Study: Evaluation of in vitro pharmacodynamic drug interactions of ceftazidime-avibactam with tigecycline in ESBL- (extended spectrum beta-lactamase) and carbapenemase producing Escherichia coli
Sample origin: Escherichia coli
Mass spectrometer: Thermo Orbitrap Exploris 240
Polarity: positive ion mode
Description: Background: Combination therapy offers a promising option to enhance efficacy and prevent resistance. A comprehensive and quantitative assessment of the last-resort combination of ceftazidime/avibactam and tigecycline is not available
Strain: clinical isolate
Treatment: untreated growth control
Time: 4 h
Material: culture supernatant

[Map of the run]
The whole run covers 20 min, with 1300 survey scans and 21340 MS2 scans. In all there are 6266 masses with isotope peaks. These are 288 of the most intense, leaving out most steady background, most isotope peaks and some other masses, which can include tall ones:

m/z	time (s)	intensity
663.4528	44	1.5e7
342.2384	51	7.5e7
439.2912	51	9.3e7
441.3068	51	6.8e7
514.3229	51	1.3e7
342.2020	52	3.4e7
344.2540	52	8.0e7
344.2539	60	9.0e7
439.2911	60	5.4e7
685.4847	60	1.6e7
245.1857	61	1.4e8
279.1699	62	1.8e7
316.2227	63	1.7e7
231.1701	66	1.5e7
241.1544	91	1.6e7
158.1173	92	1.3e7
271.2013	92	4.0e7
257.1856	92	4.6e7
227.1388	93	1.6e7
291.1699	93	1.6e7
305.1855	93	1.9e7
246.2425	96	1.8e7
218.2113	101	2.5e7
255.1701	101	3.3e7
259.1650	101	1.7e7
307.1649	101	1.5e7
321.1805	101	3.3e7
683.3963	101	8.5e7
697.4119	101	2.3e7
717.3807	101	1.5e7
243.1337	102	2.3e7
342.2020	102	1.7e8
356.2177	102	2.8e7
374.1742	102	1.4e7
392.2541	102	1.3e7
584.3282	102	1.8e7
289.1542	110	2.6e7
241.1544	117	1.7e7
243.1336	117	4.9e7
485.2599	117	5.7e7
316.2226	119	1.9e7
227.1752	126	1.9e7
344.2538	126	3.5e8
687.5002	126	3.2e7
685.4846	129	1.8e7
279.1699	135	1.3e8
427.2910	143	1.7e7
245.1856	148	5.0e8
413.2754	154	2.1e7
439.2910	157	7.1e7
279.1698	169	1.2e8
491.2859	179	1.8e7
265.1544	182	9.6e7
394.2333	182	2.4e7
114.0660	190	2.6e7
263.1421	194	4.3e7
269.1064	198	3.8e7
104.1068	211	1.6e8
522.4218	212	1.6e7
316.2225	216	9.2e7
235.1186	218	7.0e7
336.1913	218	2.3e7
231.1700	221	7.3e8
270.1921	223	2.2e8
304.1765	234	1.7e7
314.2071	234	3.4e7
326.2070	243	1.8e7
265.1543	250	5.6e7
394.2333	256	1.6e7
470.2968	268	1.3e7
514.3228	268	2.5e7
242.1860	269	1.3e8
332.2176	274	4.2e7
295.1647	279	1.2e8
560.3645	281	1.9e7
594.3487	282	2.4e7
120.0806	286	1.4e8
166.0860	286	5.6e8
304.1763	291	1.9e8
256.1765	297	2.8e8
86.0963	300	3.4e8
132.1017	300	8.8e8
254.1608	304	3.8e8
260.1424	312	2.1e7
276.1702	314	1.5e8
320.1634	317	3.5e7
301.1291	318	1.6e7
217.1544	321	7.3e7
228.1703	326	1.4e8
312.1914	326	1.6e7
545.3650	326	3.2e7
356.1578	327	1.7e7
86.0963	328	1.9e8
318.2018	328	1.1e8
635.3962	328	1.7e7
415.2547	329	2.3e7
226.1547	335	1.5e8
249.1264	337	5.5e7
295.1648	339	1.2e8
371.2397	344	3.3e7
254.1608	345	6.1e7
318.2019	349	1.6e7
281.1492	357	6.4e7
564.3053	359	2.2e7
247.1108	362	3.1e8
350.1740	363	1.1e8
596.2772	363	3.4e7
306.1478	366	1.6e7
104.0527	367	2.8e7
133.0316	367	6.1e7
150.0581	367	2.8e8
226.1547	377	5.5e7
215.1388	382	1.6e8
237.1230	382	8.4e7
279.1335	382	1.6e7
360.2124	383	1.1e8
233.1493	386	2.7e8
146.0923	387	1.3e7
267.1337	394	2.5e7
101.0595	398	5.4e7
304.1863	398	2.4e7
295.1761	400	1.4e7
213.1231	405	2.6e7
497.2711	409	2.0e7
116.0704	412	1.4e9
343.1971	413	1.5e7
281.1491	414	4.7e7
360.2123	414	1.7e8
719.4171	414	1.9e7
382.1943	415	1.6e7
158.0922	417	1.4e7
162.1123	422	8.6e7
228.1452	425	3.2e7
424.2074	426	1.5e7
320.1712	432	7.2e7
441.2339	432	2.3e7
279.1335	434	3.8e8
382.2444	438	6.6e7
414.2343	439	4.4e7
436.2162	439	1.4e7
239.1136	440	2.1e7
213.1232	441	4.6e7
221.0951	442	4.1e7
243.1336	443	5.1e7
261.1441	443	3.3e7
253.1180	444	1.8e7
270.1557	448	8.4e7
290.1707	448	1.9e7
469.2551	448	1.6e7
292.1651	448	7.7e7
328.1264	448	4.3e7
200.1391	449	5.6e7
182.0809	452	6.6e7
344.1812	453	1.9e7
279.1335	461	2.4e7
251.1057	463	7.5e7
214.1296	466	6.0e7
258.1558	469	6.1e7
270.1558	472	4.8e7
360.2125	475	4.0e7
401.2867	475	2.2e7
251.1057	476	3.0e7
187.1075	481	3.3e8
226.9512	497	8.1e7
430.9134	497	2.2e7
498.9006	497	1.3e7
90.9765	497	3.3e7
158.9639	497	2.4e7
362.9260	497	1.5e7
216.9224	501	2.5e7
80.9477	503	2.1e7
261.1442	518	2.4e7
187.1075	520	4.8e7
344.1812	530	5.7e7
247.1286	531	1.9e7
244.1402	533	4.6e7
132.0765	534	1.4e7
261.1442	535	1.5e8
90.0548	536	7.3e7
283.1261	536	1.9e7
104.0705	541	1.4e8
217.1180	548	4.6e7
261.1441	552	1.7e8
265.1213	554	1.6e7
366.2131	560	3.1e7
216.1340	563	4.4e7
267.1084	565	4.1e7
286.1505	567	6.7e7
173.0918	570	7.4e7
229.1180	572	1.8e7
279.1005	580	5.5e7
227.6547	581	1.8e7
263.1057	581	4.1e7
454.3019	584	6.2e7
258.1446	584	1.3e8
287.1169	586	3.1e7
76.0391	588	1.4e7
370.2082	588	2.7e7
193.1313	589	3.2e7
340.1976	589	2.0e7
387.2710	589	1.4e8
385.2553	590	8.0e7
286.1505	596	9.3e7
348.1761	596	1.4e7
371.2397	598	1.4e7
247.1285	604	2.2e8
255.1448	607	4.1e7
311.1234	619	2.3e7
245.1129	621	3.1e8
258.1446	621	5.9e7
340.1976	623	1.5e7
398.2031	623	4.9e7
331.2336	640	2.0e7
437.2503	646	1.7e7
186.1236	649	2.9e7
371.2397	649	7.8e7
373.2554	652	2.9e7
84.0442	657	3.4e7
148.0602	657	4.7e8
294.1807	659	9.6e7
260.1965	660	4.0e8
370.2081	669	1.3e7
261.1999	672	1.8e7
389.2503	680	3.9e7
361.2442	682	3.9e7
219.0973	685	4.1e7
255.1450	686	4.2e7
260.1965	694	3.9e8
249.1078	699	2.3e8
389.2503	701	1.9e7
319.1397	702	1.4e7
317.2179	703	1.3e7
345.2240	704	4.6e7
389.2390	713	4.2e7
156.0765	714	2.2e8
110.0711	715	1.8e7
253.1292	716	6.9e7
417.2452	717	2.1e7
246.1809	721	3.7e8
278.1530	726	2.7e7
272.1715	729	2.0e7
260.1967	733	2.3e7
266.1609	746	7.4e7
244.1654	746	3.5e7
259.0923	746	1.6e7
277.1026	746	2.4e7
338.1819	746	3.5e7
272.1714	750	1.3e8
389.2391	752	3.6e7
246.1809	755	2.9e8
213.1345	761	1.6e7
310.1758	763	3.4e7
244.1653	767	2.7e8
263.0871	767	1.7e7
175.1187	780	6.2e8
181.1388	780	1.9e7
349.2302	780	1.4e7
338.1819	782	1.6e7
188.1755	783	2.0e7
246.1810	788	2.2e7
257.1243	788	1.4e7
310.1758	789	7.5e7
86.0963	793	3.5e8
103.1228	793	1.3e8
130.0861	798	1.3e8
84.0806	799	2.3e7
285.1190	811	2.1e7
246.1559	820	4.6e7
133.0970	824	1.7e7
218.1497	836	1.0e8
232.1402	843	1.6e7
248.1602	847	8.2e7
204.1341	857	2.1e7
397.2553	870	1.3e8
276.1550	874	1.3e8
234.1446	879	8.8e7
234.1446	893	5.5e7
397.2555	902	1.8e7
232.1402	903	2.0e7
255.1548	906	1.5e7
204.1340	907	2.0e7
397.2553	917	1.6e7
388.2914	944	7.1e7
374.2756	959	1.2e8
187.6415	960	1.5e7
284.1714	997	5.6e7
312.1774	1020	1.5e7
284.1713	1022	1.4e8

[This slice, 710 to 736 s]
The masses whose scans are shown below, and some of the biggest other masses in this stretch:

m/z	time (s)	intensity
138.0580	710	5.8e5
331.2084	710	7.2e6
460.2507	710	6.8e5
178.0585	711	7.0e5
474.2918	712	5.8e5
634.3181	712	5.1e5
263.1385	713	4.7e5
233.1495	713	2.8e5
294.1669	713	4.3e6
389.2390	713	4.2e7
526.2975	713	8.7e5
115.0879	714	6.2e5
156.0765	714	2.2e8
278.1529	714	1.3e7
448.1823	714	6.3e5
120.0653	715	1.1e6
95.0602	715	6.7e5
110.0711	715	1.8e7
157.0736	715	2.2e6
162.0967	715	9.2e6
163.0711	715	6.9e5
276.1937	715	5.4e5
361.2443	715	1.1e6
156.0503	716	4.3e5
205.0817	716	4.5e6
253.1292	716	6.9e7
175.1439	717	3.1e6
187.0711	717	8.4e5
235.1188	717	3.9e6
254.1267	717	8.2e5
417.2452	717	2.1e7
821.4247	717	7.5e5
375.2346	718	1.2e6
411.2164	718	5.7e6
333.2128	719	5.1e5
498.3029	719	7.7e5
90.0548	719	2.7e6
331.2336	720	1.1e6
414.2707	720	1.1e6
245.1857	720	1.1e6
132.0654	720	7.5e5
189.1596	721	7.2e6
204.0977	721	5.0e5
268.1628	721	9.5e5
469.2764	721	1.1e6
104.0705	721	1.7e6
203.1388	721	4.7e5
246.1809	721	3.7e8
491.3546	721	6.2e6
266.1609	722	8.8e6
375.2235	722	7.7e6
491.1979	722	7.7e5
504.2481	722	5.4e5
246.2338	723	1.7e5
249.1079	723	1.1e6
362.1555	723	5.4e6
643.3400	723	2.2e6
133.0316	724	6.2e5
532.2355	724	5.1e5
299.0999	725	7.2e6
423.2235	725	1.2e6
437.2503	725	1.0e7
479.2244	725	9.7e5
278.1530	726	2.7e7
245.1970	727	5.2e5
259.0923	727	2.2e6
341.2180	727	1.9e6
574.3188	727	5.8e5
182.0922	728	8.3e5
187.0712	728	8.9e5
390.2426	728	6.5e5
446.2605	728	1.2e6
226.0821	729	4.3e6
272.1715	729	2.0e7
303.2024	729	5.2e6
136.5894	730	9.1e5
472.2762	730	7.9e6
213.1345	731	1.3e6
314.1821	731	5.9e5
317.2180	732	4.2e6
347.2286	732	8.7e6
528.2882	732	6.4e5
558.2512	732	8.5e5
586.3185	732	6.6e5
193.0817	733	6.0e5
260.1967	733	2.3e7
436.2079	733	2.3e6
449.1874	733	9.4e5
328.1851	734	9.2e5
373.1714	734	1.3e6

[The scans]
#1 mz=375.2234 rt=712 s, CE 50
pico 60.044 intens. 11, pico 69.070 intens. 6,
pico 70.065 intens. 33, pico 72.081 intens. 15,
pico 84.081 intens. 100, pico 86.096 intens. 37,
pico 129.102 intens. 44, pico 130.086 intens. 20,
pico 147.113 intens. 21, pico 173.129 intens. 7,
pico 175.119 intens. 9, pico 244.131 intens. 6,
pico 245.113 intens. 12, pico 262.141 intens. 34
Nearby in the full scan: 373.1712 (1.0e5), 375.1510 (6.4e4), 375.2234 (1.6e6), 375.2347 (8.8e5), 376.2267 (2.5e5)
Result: Likely formula C16H30N4O6 ([M+H]+, ion C16H31N4O6+).
Peaks: 245.113: C10H17N2O5+ | 175.119: C6H15N4O2+ | 173.129: C8H17N2O2+ | 147.113: C6H15N2O2+ | 130.086: C6H12NO2+ | 129.102: C6H13N2O+ | 86.096: C5H12N+ | 84.081: C5H10N+ | 72.081: C4H10N+ | 70.065: C4H8N+ | 69.070: C5H9+ | 60.044: C2H6NO+
Structure candidates for C16H30N4O6 [M+H]+, most likely first: isoleucylaspartyllysine, CCC(C)C(N)C(=O)NC(CC(=O)O)C(=O)NC(CCCCN)C(=O)O 0.24 | leucylaspartyllysine, CC(C)CC(N)C(=O)NC(CC(=O)O)C(=O)NC(CCCCN)C(=O)O 0.07 | other 0.69

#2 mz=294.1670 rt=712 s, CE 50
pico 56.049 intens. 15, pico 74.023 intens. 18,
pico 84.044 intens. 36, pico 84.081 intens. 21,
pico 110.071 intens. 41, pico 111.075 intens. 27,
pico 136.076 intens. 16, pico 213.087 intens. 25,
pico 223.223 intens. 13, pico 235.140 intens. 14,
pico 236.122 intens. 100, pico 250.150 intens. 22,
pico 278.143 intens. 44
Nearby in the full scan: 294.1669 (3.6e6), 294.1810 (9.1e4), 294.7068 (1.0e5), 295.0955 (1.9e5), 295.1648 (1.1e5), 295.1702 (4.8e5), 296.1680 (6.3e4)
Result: Composition C12H20N7O2+; not identified further. This scan alone may not settle the call. Some main peaks are unassigned, so the spectrum may be mixed.

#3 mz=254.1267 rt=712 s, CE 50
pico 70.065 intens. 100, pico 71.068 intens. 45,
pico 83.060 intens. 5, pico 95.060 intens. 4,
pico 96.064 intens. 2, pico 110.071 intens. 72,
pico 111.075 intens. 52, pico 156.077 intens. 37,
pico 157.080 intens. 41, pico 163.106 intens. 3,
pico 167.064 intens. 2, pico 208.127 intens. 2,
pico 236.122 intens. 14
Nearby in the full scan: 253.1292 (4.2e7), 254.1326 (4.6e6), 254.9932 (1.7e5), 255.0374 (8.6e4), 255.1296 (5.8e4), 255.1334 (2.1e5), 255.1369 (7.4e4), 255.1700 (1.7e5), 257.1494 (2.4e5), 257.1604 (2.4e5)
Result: Low-mass fragments fit 110.071 C5H8N3+, 83.060 C4H7N2+, 70.065 C4H8N+. The spectrum may be mixed.

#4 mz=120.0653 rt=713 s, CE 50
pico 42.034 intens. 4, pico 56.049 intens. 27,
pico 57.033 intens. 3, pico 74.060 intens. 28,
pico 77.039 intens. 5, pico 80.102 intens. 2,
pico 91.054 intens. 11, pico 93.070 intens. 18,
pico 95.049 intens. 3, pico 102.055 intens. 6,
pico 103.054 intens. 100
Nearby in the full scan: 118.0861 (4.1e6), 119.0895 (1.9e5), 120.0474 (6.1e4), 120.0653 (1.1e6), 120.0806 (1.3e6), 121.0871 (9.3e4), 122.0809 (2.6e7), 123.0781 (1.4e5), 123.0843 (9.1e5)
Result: Composition C4H10NO3+; not identified further. The spectrum may be mixed.

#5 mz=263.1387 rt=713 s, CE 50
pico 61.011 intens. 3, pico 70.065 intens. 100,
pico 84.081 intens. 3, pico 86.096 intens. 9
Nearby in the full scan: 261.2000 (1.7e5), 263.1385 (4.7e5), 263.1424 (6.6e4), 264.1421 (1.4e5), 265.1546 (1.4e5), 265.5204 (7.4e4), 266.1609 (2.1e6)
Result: Likely formula C14H18N2O3 ([M+H]+, ion C14H19N2O3+). This scan alone may not settle the call.
Peaks: 86.096: C5H12N+ | 70.065: C4H8N+

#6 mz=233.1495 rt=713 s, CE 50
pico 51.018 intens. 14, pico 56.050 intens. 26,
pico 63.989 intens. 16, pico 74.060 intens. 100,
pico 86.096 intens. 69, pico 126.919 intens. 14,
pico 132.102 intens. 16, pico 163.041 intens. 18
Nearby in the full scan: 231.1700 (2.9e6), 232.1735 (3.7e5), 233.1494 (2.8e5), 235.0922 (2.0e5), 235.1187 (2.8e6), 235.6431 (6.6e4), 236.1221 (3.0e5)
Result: Likely formula C10H20N2O4 ([M+H]+, ion C10H21N2O4+). Class: Carboxylic acids and derivatives.
Peaks: 132.102: C6H14NO2+ | 86.096: C5H12N+ | 74.060: C3H8NO+ | 56.050: C3H6N+

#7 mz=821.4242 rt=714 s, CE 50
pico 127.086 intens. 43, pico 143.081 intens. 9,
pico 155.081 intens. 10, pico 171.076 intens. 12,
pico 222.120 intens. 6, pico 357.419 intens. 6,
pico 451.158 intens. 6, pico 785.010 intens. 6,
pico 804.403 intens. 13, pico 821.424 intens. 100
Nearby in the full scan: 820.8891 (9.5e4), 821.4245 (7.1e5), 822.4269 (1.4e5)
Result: Low-mass fragments fit 171.076 C7H11N2O3+, 155.081 C7H11N2O2+, 143.081 C6H11N2O2+, 127.086 C6H11N2O+.

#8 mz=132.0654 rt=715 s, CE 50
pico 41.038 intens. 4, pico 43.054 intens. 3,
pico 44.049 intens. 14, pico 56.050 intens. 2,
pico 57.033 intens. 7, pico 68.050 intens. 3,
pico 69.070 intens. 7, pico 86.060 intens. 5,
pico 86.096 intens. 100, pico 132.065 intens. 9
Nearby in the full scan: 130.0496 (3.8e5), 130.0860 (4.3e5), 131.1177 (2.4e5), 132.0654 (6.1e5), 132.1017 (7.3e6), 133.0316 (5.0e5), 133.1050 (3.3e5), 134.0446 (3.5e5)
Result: Composition C5H10NO3+; not identified further. Some main peaks are unassigned, so the spectrum may be mixed. The spectrum may be mixed.

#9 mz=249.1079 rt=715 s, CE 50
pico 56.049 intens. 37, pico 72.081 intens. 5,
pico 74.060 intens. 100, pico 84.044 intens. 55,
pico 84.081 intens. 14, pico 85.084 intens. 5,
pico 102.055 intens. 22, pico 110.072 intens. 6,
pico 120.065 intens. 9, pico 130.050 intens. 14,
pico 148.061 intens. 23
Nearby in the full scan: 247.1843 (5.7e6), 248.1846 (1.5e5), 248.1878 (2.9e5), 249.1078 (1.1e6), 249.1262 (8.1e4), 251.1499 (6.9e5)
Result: Likely Thr-Glu, CC(O)C(N)C(=O)NC(CCC(=O)O)C(=O)O or a close isomer (C9H16N2O6, [M+H]+).
Peaks: 148.061: C5H10NO4+ | 130.050: C5H8NO3+ | 120.065: C4H10NO3+ | 102.055: C4H8NO2+ | 84.081: C5H10N+ | 84.044: C4H6NO+ | 74.060: C3H8NO+ | 72.081: C4H10N+ | 56.049: C3H6N+

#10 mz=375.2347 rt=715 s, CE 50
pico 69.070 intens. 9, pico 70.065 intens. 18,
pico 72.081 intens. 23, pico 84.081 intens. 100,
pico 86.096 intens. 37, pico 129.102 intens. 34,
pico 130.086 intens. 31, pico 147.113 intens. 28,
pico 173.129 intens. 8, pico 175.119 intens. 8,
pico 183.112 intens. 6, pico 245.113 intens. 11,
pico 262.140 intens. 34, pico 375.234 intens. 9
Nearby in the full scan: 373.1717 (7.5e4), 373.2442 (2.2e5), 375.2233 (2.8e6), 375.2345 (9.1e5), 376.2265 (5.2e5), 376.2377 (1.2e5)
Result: Likely formula C15H30N6O5 ([M+H]+, ion C15H31N6O5+). The spectrum may be mixed.
Peaks: 375.234: C15H31N6O5+ (precursor) | 262.140: C10H20N3O5+ | 245.113: C10H17N2O5+ | 183.112: C9H15N2O2+ | 175.119: C6H15N4O2+ | 173.129: C8H17N2O2+ | 147.113: C6H15N2O2+ | 130.086: C6H12NO2+ | 129.102: C6H13N2O+ | 86.096: C5H12N+ | 84.081: C5H10N+ | 72.081: C4H10N+ | 70.065: C4H8N+ | 69.070: C5H9+

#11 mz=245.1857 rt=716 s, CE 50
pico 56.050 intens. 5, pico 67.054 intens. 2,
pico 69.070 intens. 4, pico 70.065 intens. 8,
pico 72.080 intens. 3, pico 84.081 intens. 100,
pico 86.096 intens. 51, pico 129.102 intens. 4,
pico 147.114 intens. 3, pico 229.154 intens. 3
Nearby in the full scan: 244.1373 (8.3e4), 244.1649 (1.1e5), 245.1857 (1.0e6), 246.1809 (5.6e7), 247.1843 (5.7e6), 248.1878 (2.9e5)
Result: Low-mass fragments fit 86.096 C5H12N+, 84.081 C5H10N+, 70.065 C4H8N+, 56.050 C3H6N+.

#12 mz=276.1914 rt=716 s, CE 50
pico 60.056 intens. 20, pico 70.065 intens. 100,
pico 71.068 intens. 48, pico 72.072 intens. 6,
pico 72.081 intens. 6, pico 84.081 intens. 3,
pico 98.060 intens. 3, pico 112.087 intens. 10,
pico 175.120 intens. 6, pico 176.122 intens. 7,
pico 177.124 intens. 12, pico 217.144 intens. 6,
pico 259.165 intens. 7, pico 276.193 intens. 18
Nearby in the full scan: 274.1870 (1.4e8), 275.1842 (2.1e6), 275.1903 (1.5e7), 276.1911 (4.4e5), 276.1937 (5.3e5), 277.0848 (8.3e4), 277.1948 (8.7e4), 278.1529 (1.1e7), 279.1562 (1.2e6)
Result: Low-mass fragments fit 112.087 C5H10N3+, 72.081 C4H10N+, 70.065 C4H8N+.

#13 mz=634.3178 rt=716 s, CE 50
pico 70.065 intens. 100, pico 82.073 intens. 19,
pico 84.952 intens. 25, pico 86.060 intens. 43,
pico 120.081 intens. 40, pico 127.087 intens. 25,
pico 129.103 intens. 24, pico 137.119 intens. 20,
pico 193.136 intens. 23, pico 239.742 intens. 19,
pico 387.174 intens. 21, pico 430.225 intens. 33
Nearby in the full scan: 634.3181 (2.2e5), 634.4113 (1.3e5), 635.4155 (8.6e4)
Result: Likely formula C29H43N7O9 ([M+H]+, ion C29H44N7O9+). This scan alone may not settle the call.
Peaks: 430.225: C13H32N7O9+ | 387.174: C15H25N5O7+• | 129.103: C6H13N2O+ | 127.087: C6H11N2O+ | 120.081: C8H10N+ | 86.060: C4H8NO+ | 70.065: C4H8N+

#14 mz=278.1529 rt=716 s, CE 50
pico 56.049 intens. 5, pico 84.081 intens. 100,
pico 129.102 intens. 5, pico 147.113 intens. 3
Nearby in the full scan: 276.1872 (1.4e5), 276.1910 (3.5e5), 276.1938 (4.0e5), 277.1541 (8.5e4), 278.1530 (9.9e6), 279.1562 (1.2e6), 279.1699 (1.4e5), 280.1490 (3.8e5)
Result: [M+H]+ of C11H23N3O3S; a weak lead is Lys-Met, CSCCC(NC(=O)C(N)CCCCN)C(=O)O or something close to it.
Peaks: 129.102: C6H13N2O+ | 84.081: C5H10N+ | 56.049: C3H6N+
Structure candidates for C11H23N3O3S [M+H]+, most likely first: Lys-Met, CSCCC(NC(=O)C(N)CCCCN)C(=O)O 0.43 | methionyllysine, CSCCC(N)C(=O)NC(CCCCN)C(=O)O 0.05 | other 0.52

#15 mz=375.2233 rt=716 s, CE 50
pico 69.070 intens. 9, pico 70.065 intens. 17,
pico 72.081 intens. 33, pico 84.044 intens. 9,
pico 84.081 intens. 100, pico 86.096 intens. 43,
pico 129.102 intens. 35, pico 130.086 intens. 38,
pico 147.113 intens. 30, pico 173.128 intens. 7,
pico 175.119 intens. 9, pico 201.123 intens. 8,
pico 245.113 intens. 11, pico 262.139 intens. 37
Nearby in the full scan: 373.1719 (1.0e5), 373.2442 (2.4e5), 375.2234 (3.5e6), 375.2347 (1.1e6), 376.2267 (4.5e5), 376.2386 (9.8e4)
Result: Likely formula C16H30N4O6 ([M+H]+, ion C16H31N4O6+).
Peaks: 262.139: C10H20N3O5+ | 245.113: C10H17N2O5+ | 201.123: C9H17N2O3+ | 175.119: C6H15N4O2+ | 173.128: C8H17N2O2+ | 147.113: C6H15N2O2+ | 130.086: C6H12NO2+ | 129.102: C6H13N2O+ | 86.096: C5H12N+ | 84.081: C5H10N+ | 84.044: C4H6NO+ | 72.081: C4H10N+ | 70.065: C4H8N+ | 69.070: C5H9+
Structure candidates for C16H30N4O6 [M+H]+, most likely first: isoleucylaspartyllysine, CCC(C)C(N)C(=O)NC(CC(=O)O)C(=O)NC(CCCCN)C(=O)O 0.24 | leucylaspartyllysine, CC(C)CC(N)C(=O)NC(CC(=O)O)C(=O)NC(CCCCN)C(=O)O 0.07 | other 0.69

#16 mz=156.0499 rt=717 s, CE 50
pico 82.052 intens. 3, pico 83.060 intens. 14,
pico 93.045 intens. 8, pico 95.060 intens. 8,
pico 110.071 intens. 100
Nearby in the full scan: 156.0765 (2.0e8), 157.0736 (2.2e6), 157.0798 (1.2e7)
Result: Not annotated. The spectrum may be mixed.

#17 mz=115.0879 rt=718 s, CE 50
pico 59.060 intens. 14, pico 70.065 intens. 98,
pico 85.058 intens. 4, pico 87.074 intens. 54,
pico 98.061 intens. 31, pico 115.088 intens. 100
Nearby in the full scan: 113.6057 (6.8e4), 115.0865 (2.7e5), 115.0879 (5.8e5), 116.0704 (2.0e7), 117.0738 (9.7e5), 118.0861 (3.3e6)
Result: Precursor loses NH3 to 98.061. Low-mass fragments fit 70.065 C4H8N+.

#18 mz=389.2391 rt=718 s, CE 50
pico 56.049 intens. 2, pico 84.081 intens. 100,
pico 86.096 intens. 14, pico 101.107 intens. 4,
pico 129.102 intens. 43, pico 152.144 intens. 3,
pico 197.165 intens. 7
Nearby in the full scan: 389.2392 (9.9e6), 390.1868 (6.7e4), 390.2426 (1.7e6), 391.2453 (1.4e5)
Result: [M+H]+ of C17H32N4O6; a weak lead is Lys-Ile-Glu, CCC(C)C(NC(=O)C(N)CCCCN)C(=O)NC(CCC(=O)O)C(=O)O or something close to it. Class: Polypeptides.
Peaks: 197.165: C11H21N2O+ | 129.102: C6H13N2O+ | 101.107: C5H13N2+ | 86.096: C5H12N+ | 84.081: C5H10N+
Structure candidates for C17H32N4O6 [M+H]+, most likely first: Lys-Ile-Glu, CCC(C)C(NC(=O)C(N)CCCCN)C(=O)NC(CCC(=O)O)C(=O)O 0.30 | Lys-Leu-Glu, CC(C)CC(NC(=O)C(N)CCCCN)C(=O)NC(CCC(=O)O)C(=O)O 0.11 | other 0.59

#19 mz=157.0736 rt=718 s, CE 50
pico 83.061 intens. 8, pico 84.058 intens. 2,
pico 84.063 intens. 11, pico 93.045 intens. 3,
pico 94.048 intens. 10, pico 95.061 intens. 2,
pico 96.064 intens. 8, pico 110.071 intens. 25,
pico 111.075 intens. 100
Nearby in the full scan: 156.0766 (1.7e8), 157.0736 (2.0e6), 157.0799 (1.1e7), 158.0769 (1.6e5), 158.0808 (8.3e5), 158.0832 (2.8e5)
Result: Low-mass fragments fit 110.071 C5H8N3+, 83.061 C4H7N2+. The spectrum may be mixed.

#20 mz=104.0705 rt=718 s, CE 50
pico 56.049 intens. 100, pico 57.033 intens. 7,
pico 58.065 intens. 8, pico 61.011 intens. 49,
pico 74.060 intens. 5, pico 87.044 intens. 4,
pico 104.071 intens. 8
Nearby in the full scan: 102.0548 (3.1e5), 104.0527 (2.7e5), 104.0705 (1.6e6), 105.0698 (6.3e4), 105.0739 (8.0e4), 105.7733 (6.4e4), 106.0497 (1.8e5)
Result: Likely formula C4H9NO2 ([M+H]+, ion C4H10NO2+).
Peaks: 104.071: C4H10NO2+ (precursor) | 87.044: C4H7O2+ (NH3 lost) | 74.060: C3H8NO+ (CH2O lost) | 58.065: C3H8N+ (CH2O2 lost) | 57.033: C3H5O+ (CH5NO lost) | 56.049: C3H6N+ (CH4O2 lost)
Structure candidates for C4H9NO2 [M+H]+, most likely first: (3-aminooxetan-3-yl)methanol, NC1(CO)COC1 0.11 | other 0.89

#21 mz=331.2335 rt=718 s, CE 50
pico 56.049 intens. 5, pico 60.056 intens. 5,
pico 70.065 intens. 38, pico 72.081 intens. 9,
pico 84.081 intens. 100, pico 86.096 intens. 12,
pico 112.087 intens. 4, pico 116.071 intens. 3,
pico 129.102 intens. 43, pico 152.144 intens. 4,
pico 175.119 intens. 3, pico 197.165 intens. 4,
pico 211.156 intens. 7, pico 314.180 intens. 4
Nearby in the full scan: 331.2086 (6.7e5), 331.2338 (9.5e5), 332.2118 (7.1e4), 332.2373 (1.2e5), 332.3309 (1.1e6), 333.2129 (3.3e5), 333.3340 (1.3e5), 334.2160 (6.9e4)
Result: Likely formula C15H30N4O4 ([M+H]+, ion C15H31N4O4+).
Peaks: 211.156: C10H19N4O+ | 197.165: C11H21N2O+ | 152.144: C10H18N+ | 129.102: C6H13N2O+ | 112.087: C5H10N3+ | 86.096: C5H12N+ | 84.081: C5H10N+ | 72.081: C4H10N+ | 70.065: C4H8N+ | 56.049: C3H6N+
Structure candidates for C15H30N4O4 [M+H]+, most likely first: Lys-Ile-Ala, CCC(C)C(NC(=O)C(N)CCCCN)C(=O)NC(C)C(=O)O 0.18 | Lys-Leu-Ala, CC(C)CC(NC(=O)C(N)CCCCN)C(=O)NC(C)C(=O)O 0.04 | other 0.78

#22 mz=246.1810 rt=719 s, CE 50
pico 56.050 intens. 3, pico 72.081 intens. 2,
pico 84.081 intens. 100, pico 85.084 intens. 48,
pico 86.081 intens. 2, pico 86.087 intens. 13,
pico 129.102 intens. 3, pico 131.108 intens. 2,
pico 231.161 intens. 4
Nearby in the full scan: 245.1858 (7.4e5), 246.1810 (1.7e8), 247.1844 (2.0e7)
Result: [M+H]+ of C11H23N3O3; a weak lead is Lysylvaline, CC(C)C(NC(=O)C(N)CCCCN)C(=O)O or something close to it.
Peaks: 84.081: C5H10N+
Structure candidates for C11H23N3O3 [M+H]+, most likely first: Lysylvaline, CC(C)C(NC(=O)C(N)CCCCN)C(=O)O 0.12 | other 0.88

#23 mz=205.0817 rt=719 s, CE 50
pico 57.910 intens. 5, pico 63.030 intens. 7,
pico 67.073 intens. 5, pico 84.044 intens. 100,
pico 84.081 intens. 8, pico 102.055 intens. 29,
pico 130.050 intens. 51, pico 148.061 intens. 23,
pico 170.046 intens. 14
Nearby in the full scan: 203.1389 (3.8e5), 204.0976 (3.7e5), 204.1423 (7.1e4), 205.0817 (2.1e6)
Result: [M+H]+ of C7H12N2O5; a weak lead is glycyl-glutamate, NCC(=O)NC(CCC(=O)O)C(=O)O or something close to it.
Peaks: 148.061: C5H10NO4+ (C2H3NO lost) | 130.050: C5H8NO3+ (C2H5NO2 lost) | 102.055: C4H8NO2+ | 84.081: C5H10N+ | 84.044: C4H6NO+

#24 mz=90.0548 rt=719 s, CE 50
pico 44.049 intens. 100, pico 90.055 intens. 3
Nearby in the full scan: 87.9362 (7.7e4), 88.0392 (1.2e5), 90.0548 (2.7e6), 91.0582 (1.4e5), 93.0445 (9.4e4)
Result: Likely formula C3H7NO2 ([M+H]+, ion C3H8NO2+).
Peaks: 90.055: C3H8NO2+ (precursor) | 44.049: C2H6N+ (CH2O2 lost)
Structure candidates for C3H7NO2 [M+H]+, most likely first: Alanine, CC(N)C(=O)O 0.05 | Ethyl carbamate, CCOC(N)=O 0.05 | Sarcosine, CNCC(=O)O 0.05 | beta-Alanine, NCCC(=O)O 0.04 | other 0.81

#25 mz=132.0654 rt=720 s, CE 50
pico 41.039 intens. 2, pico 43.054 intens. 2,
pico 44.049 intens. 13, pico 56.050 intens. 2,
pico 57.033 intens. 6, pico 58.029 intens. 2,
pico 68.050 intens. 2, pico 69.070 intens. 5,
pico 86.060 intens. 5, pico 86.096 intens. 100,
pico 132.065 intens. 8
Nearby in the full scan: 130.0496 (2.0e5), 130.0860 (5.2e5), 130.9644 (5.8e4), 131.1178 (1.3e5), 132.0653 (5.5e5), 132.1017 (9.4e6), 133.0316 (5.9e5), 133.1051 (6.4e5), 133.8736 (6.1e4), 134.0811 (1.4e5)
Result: Composition C5H10NO3+; not identified further. Some main peaks are unassigned, so the spectrum may be mixed. The spectrum may be mixed.

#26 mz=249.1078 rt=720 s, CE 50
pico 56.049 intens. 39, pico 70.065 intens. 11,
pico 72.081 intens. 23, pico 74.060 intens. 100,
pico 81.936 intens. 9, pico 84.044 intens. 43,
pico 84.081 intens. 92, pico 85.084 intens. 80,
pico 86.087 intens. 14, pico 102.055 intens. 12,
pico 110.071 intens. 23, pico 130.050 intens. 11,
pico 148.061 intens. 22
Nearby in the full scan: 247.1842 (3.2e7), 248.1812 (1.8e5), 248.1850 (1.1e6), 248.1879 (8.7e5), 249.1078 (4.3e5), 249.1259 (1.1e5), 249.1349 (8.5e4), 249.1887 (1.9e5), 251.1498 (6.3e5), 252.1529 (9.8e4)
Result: [M+H]+ of C9H16N2O6; a weak lead is Thr-Glu, CC(O)C(N)C(=O)NC(CCC(=O)O)C(=O)O or something close to it.
Peaks: 148.061: C5H10NO4+ | 130.050: C5H8NO3+ | 102.055: C4H8NO2+ | 84.081: C5H10N+ | 84.044: C4H6NO+ | 74.060: C3H8NO+ | 72.081: C4H10N+ | 70.065: C4H8N+ | 56.049: C3H6N+

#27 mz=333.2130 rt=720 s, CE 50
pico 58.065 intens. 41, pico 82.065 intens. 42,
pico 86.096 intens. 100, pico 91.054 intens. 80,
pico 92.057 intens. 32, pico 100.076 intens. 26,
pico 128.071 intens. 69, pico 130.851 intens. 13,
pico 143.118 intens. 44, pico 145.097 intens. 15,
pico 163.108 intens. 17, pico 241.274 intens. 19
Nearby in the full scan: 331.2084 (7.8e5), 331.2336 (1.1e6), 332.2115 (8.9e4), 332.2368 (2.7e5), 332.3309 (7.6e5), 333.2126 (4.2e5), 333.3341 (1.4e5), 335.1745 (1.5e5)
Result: Tentative composition C14H29N4O5+.
Peaks: 163.108: C6H15N2O3+ | 145.097: C6H13N2O2+ | 143.118: C7H15N2O+ | 128.071: C6H10NO2+ | 100.076: C5H10NO+ | 91.054: C7H7+ | 86.096: C5H12N+ | 82.065: C5H8N+ | 58.065: C3H8N+

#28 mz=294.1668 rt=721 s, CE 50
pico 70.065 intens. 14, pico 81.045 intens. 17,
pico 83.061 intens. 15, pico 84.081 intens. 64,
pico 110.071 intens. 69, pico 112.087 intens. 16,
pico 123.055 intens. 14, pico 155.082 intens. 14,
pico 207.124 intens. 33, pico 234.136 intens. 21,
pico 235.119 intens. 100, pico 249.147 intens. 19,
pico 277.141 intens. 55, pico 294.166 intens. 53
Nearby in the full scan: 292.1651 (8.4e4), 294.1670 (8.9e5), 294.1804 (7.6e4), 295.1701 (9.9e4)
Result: Tentative composition C12H20N7O2+.
Peaks: 294.166: C12H20N7O2+ (precursor) | 277.141: C12H17N6O2+ (NH3 lost) | 235.119: C11H15N4O2+ (CH5N3 lost) | 207.124: C10H15N4O+ (C2H5N3O lost) | 155.082: C7H11N2O2+ | 123.055: C6H7N2O+ | 112.087: C5H10N3+ | 110.071: C5H8N3+ | 84.081: C5H10N+ | 83.061: C4H7N2+ | 81.045: C4H5N2+ | 70.065: C4H8N+

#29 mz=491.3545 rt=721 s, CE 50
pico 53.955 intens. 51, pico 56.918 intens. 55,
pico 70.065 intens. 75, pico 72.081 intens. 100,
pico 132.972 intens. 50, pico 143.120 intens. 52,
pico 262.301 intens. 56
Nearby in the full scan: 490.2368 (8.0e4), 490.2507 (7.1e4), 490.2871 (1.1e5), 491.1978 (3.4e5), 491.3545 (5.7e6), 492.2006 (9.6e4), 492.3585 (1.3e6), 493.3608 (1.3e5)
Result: Tentative composition C22H47N6O6+. Another ion of the same compound would help confirm this. Some main peaks are unassigned, so the spectrum may be mixed.

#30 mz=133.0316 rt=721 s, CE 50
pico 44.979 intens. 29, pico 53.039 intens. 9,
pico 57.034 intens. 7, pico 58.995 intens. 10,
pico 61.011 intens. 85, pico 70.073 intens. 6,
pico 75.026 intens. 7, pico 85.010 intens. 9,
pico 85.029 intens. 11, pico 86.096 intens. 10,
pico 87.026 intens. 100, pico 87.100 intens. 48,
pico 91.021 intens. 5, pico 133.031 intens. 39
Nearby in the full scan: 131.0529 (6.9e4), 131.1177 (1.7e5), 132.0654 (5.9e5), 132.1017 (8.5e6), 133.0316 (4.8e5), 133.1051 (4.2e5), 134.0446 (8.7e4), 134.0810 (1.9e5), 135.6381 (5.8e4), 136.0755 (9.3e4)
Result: Precursor loses CH2O2 to 87.026, CH4S to 85.029. Low-mass fragments fit 85.029 C4H5O2+, 57.034 C3H5O+, 53.039 C4H5+.

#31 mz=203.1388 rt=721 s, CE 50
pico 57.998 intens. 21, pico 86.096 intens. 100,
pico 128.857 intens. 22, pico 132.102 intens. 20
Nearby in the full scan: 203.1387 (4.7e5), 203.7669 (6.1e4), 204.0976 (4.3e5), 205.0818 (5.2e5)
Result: Likely formula C9H18N2O3 ([M+H]+, ion C9H19N2O3+).
Peaks: 132.102: C6H14NO2+ (C3H5NO lost) | 86.096: C5H12N+

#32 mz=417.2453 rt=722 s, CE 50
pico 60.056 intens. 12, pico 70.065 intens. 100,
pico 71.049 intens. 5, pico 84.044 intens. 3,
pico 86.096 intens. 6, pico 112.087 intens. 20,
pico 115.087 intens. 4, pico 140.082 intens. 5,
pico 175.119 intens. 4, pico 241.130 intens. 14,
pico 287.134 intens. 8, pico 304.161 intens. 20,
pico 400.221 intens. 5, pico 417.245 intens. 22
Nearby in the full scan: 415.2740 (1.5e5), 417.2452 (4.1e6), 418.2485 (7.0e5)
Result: [M+H]+ of C17H32N6O6; a weak lead is Arg-Glu-Ile, CCC(C)C(NC(=O)C(CCC(=O)O)NC(=O)C(N)CCCN=C(N)N)C(=O)O or something close to it. Class: Polypeptides.
Peaks: 417.245: C17H33N6O6+ (precursor) | 304.161: C11H22N5O5+ | 287.134: C11H19N4O5+ | 241.130: C10H17N4O3+ | 140.082: C6H10N3O+ | 115.087: C5H11N2O+ | 112.087: C5H10N3+ | 86.096: C5H12N+ | 71.049: C4H7O+ | 70.065: C4H8N+
Structure candidates for C17H32N6O6 [M+H]+, most likely first: Arg-Glu-Ile, CCC(C)C(NC(=O)C(CCC(=O)O)NC(=O)C(N)CCCN=C(N)N)C(=O)O 0.18 | Arg-Glu-Leu, CC(C)CC(NC(=O)C(CCC(=O)O)NC(=O)C(N)CCCN=C(N)N)C(=O)O 0.11 | other 0.71

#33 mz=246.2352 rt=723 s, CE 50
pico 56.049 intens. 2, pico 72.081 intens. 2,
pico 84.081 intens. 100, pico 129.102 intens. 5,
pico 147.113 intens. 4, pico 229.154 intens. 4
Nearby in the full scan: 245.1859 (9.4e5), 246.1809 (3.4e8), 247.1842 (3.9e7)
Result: No annotation. The spectrum may be mixed.

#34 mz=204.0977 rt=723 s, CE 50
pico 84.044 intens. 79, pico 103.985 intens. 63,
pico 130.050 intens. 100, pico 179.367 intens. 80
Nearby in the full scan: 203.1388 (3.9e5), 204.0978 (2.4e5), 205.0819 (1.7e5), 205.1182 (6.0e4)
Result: [M+H]+ of C7H13N3O4; a weak lead is Glycyl-L-glutamine, NCC(=O)NC(CCC(N)=O)C(=O)O or something close to it. Class: Carboxylic acids and derivatives.
Peaks: 130.050: C5H8NO3+ (C2H6N2O lost) | 84.044: C4H6NO+
Structure candidates for C7H13N3O4 [M+H]+, most likely first: Glycyl-L-glutamine, NCC(=O)NC(CCC(N)=O)C(=O)O 0.38 | Glycyl-Gamma-glutamate, NCC(=O)NC(=O)CCC(N)C(=O)O 0.03 | other 0.59

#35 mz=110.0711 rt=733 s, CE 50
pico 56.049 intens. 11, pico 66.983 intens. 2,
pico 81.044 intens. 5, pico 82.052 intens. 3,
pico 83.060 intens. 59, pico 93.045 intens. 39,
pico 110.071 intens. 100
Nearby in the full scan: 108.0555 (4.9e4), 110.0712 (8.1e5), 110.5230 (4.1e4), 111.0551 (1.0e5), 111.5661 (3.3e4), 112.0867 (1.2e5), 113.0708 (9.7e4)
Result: Composition C5H8N3+; not identified further. Possibly formed in the source.
Peaks: 110.071: C5H8N3+ (precursor) | 93.045: C5H5N2+ (NH3 lost) | 83.060: C4H7N2+ (HCN lost) | 81.044: C4H5N2+ (CH3N lost) | 56.049: C3H6N+ (C2H2N2 lost)

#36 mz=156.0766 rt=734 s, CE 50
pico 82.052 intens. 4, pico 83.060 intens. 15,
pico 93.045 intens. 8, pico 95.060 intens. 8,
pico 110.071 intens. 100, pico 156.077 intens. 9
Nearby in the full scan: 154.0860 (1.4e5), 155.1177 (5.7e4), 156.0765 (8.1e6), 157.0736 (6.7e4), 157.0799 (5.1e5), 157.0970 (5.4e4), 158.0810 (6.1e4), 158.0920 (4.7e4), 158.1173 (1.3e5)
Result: [M+H]+ of histidine (C6H9N3O2); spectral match. NC(Cc1cnc[nH]1)C(=O)O No standard was run, so an isomer is possible.
Peaks: 156.077: C6H10N3O2+ (precursor) | 110.071: C5H8N3+ histidine immonium | 95.060: C5H7N2+ (CH3NO2 lost) | 93.045: C5H5N2+ (CH5NO2 lost) | 83.060: C4H7N2+ from *Cc1cnc[nH]1

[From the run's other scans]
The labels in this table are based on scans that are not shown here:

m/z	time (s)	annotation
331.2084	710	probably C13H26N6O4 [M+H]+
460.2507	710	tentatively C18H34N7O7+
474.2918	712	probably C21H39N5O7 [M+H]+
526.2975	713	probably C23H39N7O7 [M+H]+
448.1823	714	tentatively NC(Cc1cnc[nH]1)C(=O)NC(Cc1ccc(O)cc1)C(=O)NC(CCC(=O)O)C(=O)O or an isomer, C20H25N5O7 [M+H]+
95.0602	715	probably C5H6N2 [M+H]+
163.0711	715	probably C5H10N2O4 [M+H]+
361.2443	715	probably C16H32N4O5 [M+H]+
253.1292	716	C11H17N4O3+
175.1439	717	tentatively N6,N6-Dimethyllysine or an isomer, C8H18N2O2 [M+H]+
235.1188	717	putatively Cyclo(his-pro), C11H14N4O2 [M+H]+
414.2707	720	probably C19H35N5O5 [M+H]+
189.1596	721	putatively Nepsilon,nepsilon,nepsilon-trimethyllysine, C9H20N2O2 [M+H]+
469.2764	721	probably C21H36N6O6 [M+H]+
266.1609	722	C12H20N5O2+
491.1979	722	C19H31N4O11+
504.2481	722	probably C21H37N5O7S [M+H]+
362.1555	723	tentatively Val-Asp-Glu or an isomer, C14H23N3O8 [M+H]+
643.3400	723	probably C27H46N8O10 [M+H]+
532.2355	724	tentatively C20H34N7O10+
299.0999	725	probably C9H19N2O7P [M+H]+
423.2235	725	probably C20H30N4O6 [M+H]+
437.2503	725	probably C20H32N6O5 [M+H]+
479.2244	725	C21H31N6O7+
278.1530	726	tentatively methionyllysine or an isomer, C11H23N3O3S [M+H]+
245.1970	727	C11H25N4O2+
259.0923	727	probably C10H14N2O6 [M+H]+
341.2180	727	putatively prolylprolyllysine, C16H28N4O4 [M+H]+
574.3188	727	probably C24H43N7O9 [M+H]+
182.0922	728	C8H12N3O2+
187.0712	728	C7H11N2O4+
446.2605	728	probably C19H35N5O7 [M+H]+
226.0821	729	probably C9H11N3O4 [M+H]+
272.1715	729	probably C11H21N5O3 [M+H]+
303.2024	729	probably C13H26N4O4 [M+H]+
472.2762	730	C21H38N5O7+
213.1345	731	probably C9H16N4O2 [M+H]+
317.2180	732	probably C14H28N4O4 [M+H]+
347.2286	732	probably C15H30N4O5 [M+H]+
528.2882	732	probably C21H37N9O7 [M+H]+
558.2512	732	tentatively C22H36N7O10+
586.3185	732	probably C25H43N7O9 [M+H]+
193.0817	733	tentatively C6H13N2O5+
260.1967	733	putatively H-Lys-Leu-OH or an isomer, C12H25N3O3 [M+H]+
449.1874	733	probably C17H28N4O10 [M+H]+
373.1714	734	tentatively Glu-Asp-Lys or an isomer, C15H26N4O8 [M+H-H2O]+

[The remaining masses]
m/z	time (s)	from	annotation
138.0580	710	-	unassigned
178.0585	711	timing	probably [M+Na]+ of the molecule that gives 156.0765 (putatively histidine)
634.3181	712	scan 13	probably C29H43N7O9 [M+H]+
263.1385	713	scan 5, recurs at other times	probably C14H18N2O3 [M+H]+ (perhaps background, or a peak's tail)
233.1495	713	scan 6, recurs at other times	probably C10H20N2O4 [M+H]+ (perhaps background, or a peak's tail)
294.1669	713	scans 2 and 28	probably C12H20N7O2+ (the spectrum may be mixed)
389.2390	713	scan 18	tentatively Lys-Ile-Glu or an isomer, C17H32N4O6 [M+H]+
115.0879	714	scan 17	unassigned
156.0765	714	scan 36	putatively histidine, C6H9N3O2 [M+H]+
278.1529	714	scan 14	tentatively Lys-Met or an isomer, C11H23N3O3S [M+H]+
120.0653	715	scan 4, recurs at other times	probably C4H10NO3+ (the spectrum may be mixed) (perhaps background, or a peak's tail)
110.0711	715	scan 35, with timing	C5H8N3+, probably an in-source fragment of the molecule that gives 156.0765 (putatively histidine)
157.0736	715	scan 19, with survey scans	probably an isotope peak of 156.0765
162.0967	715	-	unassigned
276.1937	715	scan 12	unassigned
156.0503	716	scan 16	unassigned
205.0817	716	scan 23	tentatively glycyl-glutamate or an isomer, C7H12N2O5 [M+H]+
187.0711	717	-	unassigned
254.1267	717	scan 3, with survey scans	probably an isotope peak of 253.1292
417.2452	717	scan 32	tentatively Arg-Glu-Ile or an isomer, C17H32N6O6 [M+H]+
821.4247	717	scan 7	unassigned
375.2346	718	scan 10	probably C15H30N6O5 [M+H]+ (the spectrum may be mixed)
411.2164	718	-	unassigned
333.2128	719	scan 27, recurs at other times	tentatively C14H29N4O5+ (perhaps background, or a peak's tail)
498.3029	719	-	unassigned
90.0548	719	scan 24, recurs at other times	probably C3H7NO2 [M+H]+ (perhaps background, or a peak's tail)
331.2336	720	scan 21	probably C15H30N4O4 [M+H]+
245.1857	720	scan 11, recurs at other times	unassigned (perhaps background, or a peak's tail)
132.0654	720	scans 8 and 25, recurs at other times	probably C5H10NO3+ (the spectrum may be mixed) (perhaps background, or a peak's tail)
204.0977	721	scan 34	tentatively Glycyl-L-glutamine or an isomer, C7H13N3O4 [M+H]+
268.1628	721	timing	probably [M+Na]+ of the molecule that gives 246.1809 (tentatively Lysylvaline or an isomer)
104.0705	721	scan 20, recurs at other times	probably C4H9NO2 [M+H]+ (perhaps background, or a peak's tail)
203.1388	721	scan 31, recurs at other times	probably C9H18N2O3 [M+H]+ (perhaps background, or a peak's tail)
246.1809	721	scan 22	tentatively Lysylvaline or an isomer, C11H23N3O3 [M+H]+
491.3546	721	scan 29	tentatively C22H47N6O6+ (the spectrum may be mixed)
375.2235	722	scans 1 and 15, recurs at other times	probably C16H30N4O6 [M+H]+ (perhaps background, or a peak's tail)
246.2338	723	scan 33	unassigned
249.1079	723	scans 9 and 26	likely Thr-Glu or an isomer, C9H16N2O6 [M+H]+
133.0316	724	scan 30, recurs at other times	unassigned (perhaps background, or a peak's tail)
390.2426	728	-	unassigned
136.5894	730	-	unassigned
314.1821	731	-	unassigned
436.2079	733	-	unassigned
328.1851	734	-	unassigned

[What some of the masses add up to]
- At 714 s, 3 masses probably come from one molecule, putatively histidine (C6H9N3O2): 156.0765 [M+H]+, 178.0585 [M+Na]+ and 110.0711 fragment.
- At 721 s, 2 masses probably come from one molecule, tentatively Lysylvaline or an isomer (C11H23N3O3): 246.1809 [M+H]+ and 268.1628 [M+Na]+.